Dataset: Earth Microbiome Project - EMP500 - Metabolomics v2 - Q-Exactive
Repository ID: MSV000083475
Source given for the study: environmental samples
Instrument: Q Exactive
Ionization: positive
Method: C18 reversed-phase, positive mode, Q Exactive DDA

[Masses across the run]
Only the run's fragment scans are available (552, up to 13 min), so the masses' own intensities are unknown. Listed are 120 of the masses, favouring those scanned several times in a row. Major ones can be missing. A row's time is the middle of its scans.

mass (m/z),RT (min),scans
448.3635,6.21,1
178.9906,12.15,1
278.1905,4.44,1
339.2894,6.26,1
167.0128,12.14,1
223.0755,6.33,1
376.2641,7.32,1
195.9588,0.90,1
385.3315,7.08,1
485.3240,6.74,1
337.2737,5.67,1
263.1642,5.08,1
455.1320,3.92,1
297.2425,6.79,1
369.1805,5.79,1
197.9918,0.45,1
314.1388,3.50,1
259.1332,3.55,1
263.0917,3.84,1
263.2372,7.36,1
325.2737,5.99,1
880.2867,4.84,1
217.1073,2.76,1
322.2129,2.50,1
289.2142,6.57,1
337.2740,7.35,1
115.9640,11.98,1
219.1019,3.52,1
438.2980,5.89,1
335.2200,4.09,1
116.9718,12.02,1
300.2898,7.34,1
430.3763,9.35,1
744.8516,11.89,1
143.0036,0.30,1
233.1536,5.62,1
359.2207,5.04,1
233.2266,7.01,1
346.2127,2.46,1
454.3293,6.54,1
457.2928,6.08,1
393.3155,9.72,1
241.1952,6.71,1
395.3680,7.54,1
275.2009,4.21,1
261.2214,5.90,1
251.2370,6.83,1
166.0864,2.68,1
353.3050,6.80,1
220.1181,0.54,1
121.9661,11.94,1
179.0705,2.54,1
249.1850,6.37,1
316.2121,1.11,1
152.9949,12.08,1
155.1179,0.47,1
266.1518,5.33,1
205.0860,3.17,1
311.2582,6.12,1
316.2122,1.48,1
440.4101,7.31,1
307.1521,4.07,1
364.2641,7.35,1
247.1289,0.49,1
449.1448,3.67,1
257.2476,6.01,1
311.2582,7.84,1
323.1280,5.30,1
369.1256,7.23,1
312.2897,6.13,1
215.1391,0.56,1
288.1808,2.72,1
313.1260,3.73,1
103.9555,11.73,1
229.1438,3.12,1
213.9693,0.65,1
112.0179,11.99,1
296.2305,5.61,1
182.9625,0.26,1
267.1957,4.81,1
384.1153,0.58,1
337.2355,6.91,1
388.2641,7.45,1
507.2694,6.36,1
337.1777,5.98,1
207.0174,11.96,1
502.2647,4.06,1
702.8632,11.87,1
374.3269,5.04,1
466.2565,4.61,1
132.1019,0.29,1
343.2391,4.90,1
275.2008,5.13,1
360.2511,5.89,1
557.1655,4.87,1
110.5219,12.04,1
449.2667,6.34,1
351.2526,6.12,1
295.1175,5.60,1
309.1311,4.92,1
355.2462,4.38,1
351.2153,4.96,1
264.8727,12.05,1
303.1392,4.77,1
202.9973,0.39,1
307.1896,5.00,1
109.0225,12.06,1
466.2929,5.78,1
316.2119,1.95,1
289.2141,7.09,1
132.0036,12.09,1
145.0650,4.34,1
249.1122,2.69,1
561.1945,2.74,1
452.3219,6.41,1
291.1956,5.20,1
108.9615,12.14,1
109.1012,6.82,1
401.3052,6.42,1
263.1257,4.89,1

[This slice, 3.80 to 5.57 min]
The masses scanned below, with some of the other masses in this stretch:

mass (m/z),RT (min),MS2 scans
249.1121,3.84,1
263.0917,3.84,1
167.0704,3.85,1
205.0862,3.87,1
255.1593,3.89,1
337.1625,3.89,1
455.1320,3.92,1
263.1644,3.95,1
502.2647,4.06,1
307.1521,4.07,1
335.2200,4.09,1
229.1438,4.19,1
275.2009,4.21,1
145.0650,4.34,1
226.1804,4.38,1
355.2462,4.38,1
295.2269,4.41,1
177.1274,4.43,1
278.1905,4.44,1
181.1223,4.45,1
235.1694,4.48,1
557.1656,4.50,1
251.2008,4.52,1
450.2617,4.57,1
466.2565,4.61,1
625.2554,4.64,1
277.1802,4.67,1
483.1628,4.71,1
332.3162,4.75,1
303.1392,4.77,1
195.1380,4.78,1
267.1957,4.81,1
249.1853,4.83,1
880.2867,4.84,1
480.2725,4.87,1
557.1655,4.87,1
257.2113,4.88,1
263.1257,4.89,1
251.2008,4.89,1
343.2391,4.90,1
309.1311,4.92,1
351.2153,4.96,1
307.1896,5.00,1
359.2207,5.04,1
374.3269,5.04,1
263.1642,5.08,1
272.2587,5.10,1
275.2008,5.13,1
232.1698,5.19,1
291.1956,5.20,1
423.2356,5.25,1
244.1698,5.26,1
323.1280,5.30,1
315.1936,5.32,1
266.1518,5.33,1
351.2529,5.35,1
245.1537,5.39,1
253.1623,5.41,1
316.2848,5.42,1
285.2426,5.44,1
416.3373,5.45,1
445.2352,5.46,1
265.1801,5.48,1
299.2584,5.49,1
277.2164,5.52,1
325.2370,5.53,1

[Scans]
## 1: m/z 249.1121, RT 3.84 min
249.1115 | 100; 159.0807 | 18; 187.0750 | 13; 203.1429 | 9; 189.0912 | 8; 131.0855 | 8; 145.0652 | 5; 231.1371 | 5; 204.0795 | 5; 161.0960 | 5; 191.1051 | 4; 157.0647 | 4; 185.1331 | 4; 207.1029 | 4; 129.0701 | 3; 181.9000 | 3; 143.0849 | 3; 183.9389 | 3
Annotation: Best ion formula, uncertain: C14H17O4+. Estimated probability 0.80.
Annotated peaks: 249.1115 = precursor | 189.0912 = C12H13O2+ | 187.0750 = C12H11O2+ | 161.0960 = C11H13O+ | 159.0807 = C11H11O+ | 157.0647 = C11H9O+ | 145.0652 = C10H9O+ | 143.0849 = C11H11+ | 131.0855 = C10H11+ | 129.0701 = C10H9+

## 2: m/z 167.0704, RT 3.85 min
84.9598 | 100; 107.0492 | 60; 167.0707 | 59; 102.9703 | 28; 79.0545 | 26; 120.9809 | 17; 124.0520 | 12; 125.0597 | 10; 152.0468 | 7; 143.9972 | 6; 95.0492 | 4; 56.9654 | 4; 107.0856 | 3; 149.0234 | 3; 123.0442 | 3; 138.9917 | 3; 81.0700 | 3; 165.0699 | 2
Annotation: Ion formula C9H11O3+; adduct and structure open.

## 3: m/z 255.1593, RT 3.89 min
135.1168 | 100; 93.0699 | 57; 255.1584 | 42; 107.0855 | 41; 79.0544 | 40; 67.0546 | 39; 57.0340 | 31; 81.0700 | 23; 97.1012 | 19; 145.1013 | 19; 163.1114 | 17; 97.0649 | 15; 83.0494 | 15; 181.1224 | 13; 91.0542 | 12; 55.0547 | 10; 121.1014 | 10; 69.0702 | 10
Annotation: Likely formula C14H22O4 ([M+H]+, ion C14H23O4+). Estimated probability 0.71.
Annotated peaks: 255.1584 = precursor | 181.1224 = C11H17O2+ | 163.1114 = C11H15O+ | 145.1013 = C11H13+ | 135.1168 = C10H15+ | 121.1014 = C9H13+ | 107.0855 = C8H11+ | 97.1012 = C7H13+ | 97.0649 = C6H9O+ | 93.0699 = C7H9+ | 91.0542 = C7H7+ | 83.0494 = C5H7O+ | 81.0700 = C6H9+ | 79.0544 = C6H7+ | 69.0702 = C5H9+ | 67.0546 = C5H7+ | 57.0340 = C3H5O+ | 55.0547 = C4H7+

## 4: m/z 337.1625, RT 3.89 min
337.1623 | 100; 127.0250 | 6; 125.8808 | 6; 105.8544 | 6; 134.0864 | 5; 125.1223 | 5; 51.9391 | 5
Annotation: Best ion formula, uncertain: C16H26NaO6+. This ion alone may not settle the call.

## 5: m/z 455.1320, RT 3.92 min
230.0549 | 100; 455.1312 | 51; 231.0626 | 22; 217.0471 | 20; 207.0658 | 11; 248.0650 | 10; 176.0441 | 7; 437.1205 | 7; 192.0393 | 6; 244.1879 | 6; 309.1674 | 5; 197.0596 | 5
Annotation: Likely formula C22H24O9 ([M+Na]+, ion C22H24NaO9+). Estimated probability 0.95.
Annotated peaks: 455.1312 = precursor | 437.1205 = C22H22NaO8+ | 231.0626 = C11H12NaO4+ | 230.0549 = C11H11NaO4+• | 217.0471 = C10H10NaO4+ | 207.0658 = C11H11O4+ | 197.0596 = C13H9O2+
Ranked candidates for C22H24O9 [M+Na]+: COc1cc(C(=O)C(CO)Oc2c(OC)cc(C=CC=O)cc2OC)cc(OC)c1O (in silico) 15% | COC(=O)C=Cc1ccc(OC(CO)C(=O)c2cc(OC)c(O)c(OC)c2)c(OC)c1 (in silico) 7% | other 78%

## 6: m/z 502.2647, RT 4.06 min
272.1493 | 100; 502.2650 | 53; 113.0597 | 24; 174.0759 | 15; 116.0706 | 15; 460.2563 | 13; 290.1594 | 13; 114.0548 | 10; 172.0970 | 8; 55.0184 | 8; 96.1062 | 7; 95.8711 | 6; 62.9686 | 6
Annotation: Candidate ion formulas, none certain: C24H40NO10+, score 0.79. Assuming C24H40NO10+: fragment formulas: 290.1594 C13H24NO6+, 272.1493 C13H22NO5+, 174.0759 C7H12NO4+, 172.0970 C8H14NO3+, 113.0597 C6H9O2+, 55.0184 C3H3O+. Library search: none.

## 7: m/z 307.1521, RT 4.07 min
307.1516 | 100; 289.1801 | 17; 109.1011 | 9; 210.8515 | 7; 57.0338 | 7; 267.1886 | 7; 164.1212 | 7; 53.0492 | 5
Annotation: Ion formula C15H24NaO5+; adduct and structure open. This scan alone may not settle the call.

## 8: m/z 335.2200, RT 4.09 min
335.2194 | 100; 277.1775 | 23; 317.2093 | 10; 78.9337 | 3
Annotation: Ion formula C18H32NaO4+; adduct and structure open. This ion alone may not settle the call. Estimated probability 0.91.
Annotated peaks: 335.2194 = precursor | 317.2093 = C18H30NaO3+ | 277.1775 = C15H26NaO3+

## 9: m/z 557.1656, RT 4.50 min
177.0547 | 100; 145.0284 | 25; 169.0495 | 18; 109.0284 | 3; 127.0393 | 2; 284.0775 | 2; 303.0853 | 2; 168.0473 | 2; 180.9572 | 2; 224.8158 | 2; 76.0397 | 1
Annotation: Ion formula C28H29O12+; adduct and structure open. Estimated probability 0.91. Likely class: Cinnamic acids and derivatives.
Annotated peaks: 177.0547 = C10H9O3+ | 169.0495 = C8H9O4+ | 145.0284 = C9H5O2+

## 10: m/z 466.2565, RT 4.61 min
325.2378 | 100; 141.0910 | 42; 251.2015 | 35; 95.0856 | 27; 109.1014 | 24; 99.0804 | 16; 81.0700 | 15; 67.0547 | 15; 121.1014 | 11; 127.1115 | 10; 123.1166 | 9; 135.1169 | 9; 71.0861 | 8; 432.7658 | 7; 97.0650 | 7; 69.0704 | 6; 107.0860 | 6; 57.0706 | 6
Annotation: Ion formula C21H41NO8P+; adduct and structure open. Estimated probability 0.98. Likely class: Glycerophospholipids.
Annotated peaks: 325.2378 = C19H33O4+ | 251.2015 = C16H27O2+ | 141.0910 = C8H13O2+ | 135.1169 = C10H15+ | 127.1115 = C8H15O+ | 123.1166 = C9H15+ | 121.1014 = C9H13+ | 109.1014 = C8H13+ | 107.0860 = C8H11+ | 99.0804 = C6H11O+ | 97.0650 = C6H9O+ | 95.0856 = C7H11+ | 81.0700 = C6H9+ | 71.0861 = C5H11+ | 69.0704 = C5H9+ | 67.0547 = C5H7+ | 57.0706 = C4H9+

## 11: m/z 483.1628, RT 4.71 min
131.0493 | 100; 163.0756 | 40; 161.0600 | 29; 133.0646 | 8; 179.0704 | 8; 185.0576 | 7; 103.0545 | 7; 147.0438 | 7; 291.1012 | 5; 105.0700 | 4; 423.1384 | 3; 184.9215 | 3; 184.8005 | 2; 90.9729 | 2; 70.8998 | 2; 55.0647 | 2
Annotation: Likely formula C24H28O9 ([M+Na]+, ion C24H28NaO9+). Estimated probability 0.98.
Annotated peaks: 291.1012 = C19H15O3+ | 185.0576 = C10H10NaO2+ | 179.0704 = C10H11O3+ | 163.0756 = C10H11O2+ | 161.0600 = C10H9O2+ | 147.0438 = C9H7O2+ | 133.0646 = C9H9O+ | 131.0493 = C9H7O+ | 103.0545 = C8H7+
Ranked candidates for C24H28O9 [M+Na]+: COc1cc(C(O)C(COC(C)=O)Oc2ccc(C=CCOC(C)=O)cc2OC)ccc1O 50% | COc1cc(C(O)C(COC(C)=O)Oc2ccc(C=CCOC(C)=O)cc2)cc(OC)c1O 4% | other 46%

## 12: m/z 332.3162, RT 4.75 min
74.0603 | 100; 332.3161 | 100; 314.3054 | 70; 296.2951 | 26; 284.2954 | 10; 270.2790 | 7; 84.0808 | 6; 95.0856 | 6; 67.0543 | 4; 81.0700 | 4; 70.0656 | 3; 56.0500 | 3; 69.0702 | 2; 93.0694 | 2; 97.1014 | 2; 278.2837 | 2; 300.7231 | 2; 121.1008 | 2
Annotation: Likely formula C19H41NO3 ([M+H]+, ion C19H42NO3+). Estimated probability 0.96.
Annotated peaks: 332.3161 = precursor | 314.3054 = C19H40NO2+ | 296.2951 = C19H38NO+ | 284.2954 = C18H38NO+ | 270.2790 = C17H36NO+ | 95.0856 = C7H11+ | 84.0808 = C5H10N+ | 74.0603 = C3H8NO+ | 67.0543 = C5H7+
Ranked candidates for C19H41NO3 [M+H]+: 2-(methylamino)octadecane-1,3,4-triol, CCCCCCCCCCCCCCC(O)C(O)C(CO)NC 16% | other 84%

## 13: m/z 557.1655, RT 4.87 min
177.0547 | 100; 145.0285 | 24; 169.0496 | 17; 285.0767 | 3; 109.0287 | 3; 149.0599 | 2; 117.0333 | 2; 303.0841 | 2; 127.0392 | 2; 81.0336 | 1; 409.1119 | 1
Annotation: Ion formula C28H29O12+; adduct and structure open. Estimated probability 0.91. Likely class: Cinnamic acids and derivatives.
Annotated peaks: 177.0547 = C10H9O3+ | 169.0496 = C8H9O4+ | 145.0285 = C9H5O2+

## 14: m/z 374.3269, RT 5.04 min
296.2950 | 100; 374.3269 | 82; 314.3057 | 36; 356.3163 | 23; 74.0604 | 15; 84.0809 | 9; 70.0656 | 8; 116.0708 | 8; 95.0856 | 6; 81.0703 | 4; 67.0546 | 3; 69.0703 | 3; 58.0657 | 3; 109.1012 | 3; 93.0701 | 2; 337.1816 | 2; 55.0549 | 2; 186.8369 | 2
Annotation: Likely formula C21H43NO4 ([M+H]+, ion C21H44NO4+). Estimated probability 0.95.
Annotated peaks: 374.3269 = precursor | 356.3163 = C21H42NO3+ | 314.3057 = C19H40NO2+ | 296.2950 = C19H38NO+ | 116.0708 = C5H10NO2+ | 95.0856 = C7H11+ | 84.0809 = C5H10N+ | 81.0703 = C6H9+ | 74.0604 = C3H8NO+ | 70.0656 = C4H8N+

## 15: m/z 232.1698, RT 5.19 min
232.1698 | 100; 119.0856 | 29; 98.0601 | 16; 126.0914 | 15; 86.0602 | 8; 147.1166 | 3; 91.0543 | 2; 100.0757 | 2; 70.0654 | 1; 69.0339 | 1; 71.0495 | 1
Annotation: Ion formula C15H22NO+; adduct and structure open. Estimated probability 1.00. Likely class: Benzene and substituted derivatives.
Annotated peaks: 232.1698 = precursor | 147.1166 = C11H15+ | 126.0914 = C7H12NO+ | 119.0856 = C9H11+ | 100.0757 = C5H10NO+ | 98.0601 = C5H8NO+ | 91.0543 = C7H7+ | 86.0602 = C4H8NO+

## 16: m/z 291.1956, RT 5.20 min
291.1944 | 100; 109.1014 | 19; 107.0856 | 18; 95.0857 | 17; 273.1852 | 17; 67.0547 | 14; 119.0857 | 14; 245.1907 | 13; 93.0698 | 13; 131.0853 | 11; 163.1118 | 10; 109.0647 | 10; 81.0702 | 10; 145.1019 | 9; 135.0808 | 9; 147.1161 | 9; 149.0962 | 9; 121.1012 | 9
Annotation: Ion formula C18H27O3+; adduct and structure open. Estimated probability 0.99.
Annotated peaks: 291.1944 = precursor | 273.1852 = C18H25O2+ | 245.1907 = C17H25O+ | 163.1118 = C11H15O+ | 149.0962 = C10H13O+ | 147.1161 = C11H15+ | 145.1019 = C11H13+ | 135.0808 = C9H11O+ | 131.0853 = C10H11+ | 121.1012 = C9H13+ | 119.0857 = C9H11+ | 109.1014 = C8H13+ | 109.0647 = C7H9O+ | 107.0856 = C8H11+ | 95.0857 = C7H11+ | 93.0698 = C7H9+ | 81.0702 = C6H9+ | 67.0547 = C5H7+

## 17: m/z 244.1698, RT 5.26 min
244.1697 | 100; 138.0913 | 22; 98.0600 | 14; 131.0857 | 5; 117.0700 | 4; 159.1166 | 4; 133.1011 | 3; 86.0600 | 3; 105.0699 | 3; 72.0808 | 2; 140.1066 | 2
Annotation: Best ion formula, uncertain: C16H22NO+. Estimated probability 0.88.
Annotated peaks: 244.1697 = precursor | 159.1166 = C12H15+ | 140.1066 = C8H14NO+ | 138.0913 = C8H12NO+ | 133.1011 = C10H13+ | 131.0857 = C10H11+ | 117.0700 = C9H9+ | 105.0699 = C8H9+ | 98.0600 = C5H8NO+ | 86.0600 = C4H8NO+ | 72.0808 = C4H10N+

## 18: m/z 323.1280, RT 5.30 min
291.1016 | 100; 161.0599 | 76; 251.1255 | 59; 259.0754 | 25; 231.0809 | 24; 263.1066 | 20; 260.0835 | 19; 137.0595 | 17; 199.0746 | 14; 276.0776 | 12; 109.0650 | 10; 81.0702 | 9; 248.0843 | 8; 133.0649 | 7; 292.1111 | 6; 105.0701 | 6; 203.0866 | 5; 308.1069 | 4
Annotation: Ion formula C20H19O4+; adduct and structure open. Estimated probability 1.00.
Annotated peaks: 291.1016 = C19H15O3+ | 276.0776 = C18H12O3+• | 263.1066 = C18H15O2+ | 260.0835 = C18H12O2+• | 259.0754 = C18H11O2+ | 231.0809 = C17H11O+ | 203.0866 = C16H11+ | 199.0746 = C13H11O2+ | 161.0599 = C10H9O2+ | 137.0595 = C8H9O2+ | 133.0649 = C9H9O+ | 109.0650 = C7H9O+ | 105.0701 = C8H9+ | 81.0702 = C6H9+

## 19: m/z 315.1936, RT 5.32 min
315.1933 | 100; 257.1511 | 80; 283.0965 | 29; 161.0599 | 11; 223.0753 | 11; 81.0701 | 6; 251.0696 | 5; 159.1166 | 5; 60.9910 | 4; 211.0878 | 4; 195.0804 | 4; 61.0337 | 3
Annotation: Ion formula C18H28NaO3+; adduct and structure open. This ion alone may not settle the call. Estimated probability 0.96.
Annotated peaks: 315.1933 = precursor | 257.1511 = C15H22NaO2+ | 161.0599 = C10H9O2+ | 159.1166 = C12H15+ | 81.0701 = C6H9+

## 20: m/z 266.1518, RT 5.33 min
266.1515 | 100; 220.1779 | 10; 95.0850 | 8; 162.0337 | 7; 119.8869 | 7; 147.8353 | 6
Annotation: Best ion formula, uncertain: C16H21NNaO+. This ion alone may not settle the call.

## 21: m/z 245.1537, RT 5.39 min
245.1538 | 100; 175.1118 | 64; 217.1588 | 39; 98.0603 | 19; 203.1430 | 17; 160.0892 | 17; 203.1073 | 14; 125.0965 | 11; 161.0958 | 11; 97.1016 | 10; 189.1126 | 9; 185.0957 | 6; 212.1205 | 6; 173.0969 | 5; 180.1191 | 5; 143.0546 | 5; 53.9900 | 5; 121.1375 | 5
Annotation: Ion formula C16H21O2+; adduct and structure open. Estimated probability 0.99.
Annotated peaks: 245.1538 = precursor | 217.1588 = C15H21O+ | 203.1430 = C14H19O+ | 203.1073 = C13H15O2+ | 185.0957 = C13H13O+ | 175.1118 = C12H15O+ | 173.0969 = C12H13O+ | 161.0958 = C11H13O+ | 160.0892 = C11H12O+• | 125.0965 = C8H13O+ | 97.1016 = C7H13+
Ranked candidates for C16H22O3 [M+H-H2O]+: COc1cc2c(cc1C)C(O)(C(C)C)C(=O)CC2C (in silico) 17% | COc1cc2c(cc1C)C(C(C)C)CC(=O)C2(C)O 11% | COc1cc(C(C)C)c2c(c1C)C(=O)C(C)(C)C2O 3% | other 69%

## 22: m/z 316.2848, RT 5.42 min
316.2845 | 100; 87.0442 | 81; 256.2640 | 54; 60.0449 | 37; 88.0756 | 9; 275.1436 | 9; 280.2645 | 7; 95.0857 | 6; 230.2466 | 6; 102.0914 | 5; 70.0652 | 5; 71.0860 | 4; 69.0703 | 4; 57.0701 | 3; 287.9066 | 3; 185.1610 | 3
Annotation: Likely formula C18H37NO3 ([M+H]+, ion C18H38NO3+). Estimated probability 0.90.
Annotated peaks: 316.2845 = precursor | 280.2645 = C18H34NO+ | 256.2640 = C16H34NO+ | 102.0914 = C5H12NO+ | 95.0857 = C7H11+ | 88.0756 = C4H10NO+ | 87.0442 = C4H7O2+ | 71.0860 = C5H11+ | 70.0652 = C4H8N+ | 69.0703 = C5H9+ | 60.0449 = C2H6NO+ | 57.0701 = C4H9+
Ranked candidates for C18H37NO3 [M+H]+: 2-[dodecyl(2-hydroxyethyl)amino]ethyl acetate, CCCCCCCCCCCCN(CCO)CCOC(C)=O 22% | other 78%

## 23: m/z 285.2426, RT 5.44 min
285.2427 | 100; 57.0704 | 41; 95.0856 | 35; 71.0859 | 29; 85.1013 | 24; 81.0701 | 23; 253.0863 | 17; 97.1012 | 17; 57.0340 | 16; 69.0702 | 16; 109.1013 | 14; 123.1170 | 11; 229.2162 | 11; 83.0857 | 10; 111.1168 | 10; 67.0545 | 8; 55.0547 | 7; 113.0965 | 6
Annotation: MG 14:0, C17H34O4, [M+H-H2O]+ (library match). Branching and the place of the chain on the backbone are not determined. Belongs to monoacylglycerol.
Annotated peaks: 285.2427 = precursor | 229.2162 = C14H29O2+ | 123.1170 = C9H15+ | 111.1168 = C8H15+ | 109.1013 = C8H13+ | 97.1012 = C7H13+ | 95.0856 = C7H11+ | 85.1013 = C6H13+ | 83.0857 = C6H11+ | 81.0701 = C6H9+ | 71.0859 = C5H11+ | 69.0702 = C5H9+ | 67.0545 = C5H7+ | 57.0704 = C4H9+ | 57.0340 = C3H5O+ | 55.0547 = C4H7+

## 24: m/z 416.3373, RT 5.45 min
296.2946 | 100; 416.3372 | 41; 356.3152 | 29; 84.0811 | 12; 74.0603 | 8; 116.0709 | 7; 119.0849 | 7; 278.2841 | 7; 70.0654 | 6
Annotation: Best ion formula, uncertain: C23H46NO5+. Estimated probability 0.74.
Annotated peaks: 416.3372 = precursor | 356.3152 = C21H42NO3+ | 296.2946 = C19H38NO+ | 278.2841 = C19H36N+ | 119.0849 = C9H11+ | 116.0709 = C5H10NO2+ | 84.0811 = C5H10N+ | 74.0603 = C3H8NO+ | 70.0654 = C4H8N+

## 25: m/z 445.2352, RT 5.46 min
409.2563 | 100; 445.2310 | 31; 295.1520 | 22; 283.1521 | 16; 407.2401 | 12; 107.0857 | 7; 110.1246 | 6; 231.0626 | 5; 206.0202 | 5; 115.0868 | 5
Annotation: Best ion formula, uncertain: C24H38KO5+. This ion alone may not settle the call. Much of the strong signal is not assigned to this ion.

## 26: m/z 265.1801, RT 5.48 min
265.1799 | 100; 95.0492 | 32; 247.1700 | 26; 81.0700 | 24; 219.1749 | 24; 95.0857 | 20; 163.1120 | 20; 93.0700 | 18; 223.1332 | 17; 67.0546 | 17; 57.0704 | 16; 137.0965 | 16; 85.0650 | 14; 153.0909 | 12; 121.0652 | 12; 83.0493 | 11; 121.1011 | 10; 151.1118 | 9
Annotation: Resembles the [M+H-H2O]+ spectrum of FA 18:3;O2 (m/z 293.2111); the precursor differs by -C2H4. 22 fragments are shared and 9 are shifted. Ion formula C16H25O3+. Treat the relationship as a lead only.
Annotated peaks: 265.1799 = precursor | 247.1700 = C16H23O2+ | 223.1332 = C13H19O3+ | 163.1120 = C11H15O+ | 153.0909 = C9H13O2+ | 137.0965 = C9H13O+ | 121.1011 = C9H13+ | 121.0652 = C8H9O+ | 95.0857 = C7H11+ | 95.0492 = C6H7O+ | 93.0700 = C7H9+ | 83.0493 = C5H7O+ | 81.0700 = C6H9+ | 67.0546 = C5H7+

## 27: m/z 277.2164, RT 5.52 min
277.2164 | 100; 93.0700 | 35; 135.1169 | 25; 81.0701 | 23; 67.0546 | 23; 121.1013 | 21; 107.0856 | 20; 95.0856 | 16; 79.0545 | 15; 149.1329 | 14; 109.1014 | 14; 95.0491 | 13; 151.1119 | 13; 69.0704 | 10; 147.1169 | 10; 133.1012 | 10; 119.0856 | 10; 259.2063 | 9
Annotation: Ion formula C18H29O2+; adduct and structure open. Estimated probability 1.00.
Annotated peaks: 277.2164 = precursor | 259.2063 = C18H27O+ | 151.1119 = C10H15O+ | 149.1329 = C11H17+ | 147.1169 = C11H15+ | 135.1169 = C10H15+ | 133.1012 = C10H13+ | 121.1013 = C9H13+ | 119.0856 = C9H11+ | 109.1014 = C8H13+ | 107.0856 = C8H11+ | 95.0856 = C7H11+ | 95.0491 = C6H7O+ | 93.0700 = C7H9+ | 81.0701 = C6H9+ | 79.0545 = C6H7+ | 69.0704 = C5H9+ | 67.0546 = C5H7+

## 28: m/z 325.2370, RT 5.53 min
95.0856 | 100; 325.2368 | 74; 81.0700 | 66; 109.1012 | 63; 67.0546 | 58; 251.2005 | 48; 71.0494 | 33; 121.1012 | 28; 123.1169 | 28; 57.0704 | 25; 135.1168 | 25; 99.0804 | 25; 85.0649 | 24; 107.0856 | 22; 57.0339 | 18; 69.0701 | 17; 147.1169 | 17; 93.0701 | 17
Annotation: Ion formula C19H33O4+; adduct and structure open. Estimated probability 1.00.
Annotated peaks: 325.2368 = precursor | 251.2005 = C16H27O2+ | 147.1169 = C11H15+ | 135.1168 = C10H15+ | 123.1169 = C9H15+ | 121.1012 = C9H13+ | 109.1012 = C8H13+ | 107.0856 = C8H11+ | 99.0804 = C6H11O+ | 95.0856 = C7H11+ | 93.0701 = C7H9+ | 85.0649 = C5H9O+ | 81.0700 = C6H9+ | 71.0494 = C4H7O+ | 69.0701 = C5H9+ | 67.0546 = C5H7+ | 57.0704 = C4H9+ | 57.0339 = C3H5O+

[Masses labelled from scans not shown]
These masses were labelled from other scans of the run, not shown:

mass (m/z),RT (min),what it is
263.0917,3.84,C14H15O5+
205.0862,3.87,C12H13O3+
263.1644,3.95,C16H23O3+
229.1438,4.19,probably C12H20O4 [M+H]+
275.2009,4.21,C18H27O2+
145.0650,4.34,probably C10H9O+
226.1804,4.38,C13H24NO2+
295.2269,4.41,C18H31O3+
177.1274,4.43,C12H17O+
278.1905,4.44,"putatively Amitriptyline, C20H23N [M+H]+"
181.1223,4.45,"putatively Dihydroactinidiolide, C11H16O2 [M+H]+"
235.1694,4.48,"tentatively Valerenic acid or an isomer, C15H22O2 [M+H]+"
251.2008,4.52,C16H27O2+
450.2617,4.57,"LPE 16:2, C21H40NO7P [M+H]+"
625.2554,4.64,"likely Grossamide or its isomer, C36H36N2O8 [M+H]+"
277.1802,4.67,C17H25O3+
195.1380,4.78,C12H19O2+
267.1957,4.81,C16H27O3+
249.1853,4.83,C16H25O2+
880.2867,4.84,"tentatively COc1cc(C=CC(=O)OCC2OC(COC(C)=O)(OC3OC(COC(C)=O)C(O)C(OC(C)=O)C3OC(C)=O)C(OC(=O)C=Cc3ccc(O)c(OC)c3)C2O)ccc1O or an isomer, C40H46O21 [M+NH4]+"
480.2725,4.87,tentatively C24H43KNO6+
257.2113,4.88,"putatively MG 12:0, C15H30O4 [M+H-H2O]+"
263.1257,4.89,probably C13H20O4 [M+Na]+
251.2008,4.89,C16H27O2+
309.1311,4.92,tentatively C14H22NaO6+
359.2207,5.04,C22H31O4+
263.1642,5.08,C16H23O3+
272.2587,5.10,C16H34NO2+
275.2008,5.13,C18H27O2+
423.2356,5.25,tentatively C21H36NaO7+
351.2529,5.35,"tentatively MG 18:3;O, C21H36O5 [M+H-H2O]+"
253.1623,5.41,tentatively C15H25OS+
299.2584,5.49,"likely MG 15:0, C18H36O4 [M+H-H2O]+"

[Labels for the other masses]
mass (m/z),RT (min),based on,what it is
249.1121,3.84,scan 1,tentatively C14H17O4+
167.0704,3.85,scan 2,probably C9H11O3+
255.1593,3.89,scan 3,probably C14H22O4 [M+H]+
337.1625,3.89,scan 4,tentatively C16H26NaO6+
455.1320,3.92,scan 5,probably C22H24O9 [M+Na]+
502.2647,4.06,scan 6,unlabelled
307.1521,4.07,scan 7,probably C15H24NaO5+
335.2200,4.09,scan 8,probably C18H32NaO4+
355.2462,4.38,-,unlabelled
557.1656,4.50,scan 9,C28H29O12+
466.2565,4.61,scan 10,C21H41NO8P+
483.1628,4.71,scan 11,probably C24H28O9 [M+Na]+
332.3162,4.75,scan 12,probably C19H41NO3 [M+H]+
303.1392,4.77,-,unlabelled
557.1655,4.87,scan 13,C28H29O12+
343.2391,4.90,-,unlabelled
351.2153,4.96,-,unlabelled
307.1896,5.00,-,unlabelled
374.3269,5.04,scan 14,probably C21H43NO4 [M+H]+
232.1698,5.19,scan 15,C15H22NO+
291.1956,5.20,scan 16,C18H27O3+
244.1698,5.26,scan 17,tentatively C16H22NO+
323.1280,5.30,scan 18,C20H19O4+
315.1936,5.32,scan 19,probably C18H28NaO3+
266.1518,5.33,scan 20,tentatively C16H21NNaO+
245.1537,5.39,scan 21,C16H21O2+
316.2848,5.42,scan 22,probably C18H37NO3 [M+H]+
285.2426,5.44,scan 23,"putatively MG 14:0, C17H34O4 [M+H-H2O]+"
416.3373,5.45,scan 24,tentatively C23H46NO5+
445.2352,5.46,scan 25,tentatively C24H38KO5+ (the spectrum may be mixed)
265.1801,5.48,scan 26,C16H25O3+
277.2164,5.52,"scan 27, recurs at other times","C18H29O2+ (perhaps background, or a peak's tail)"
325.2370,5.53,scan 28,C19H33O4+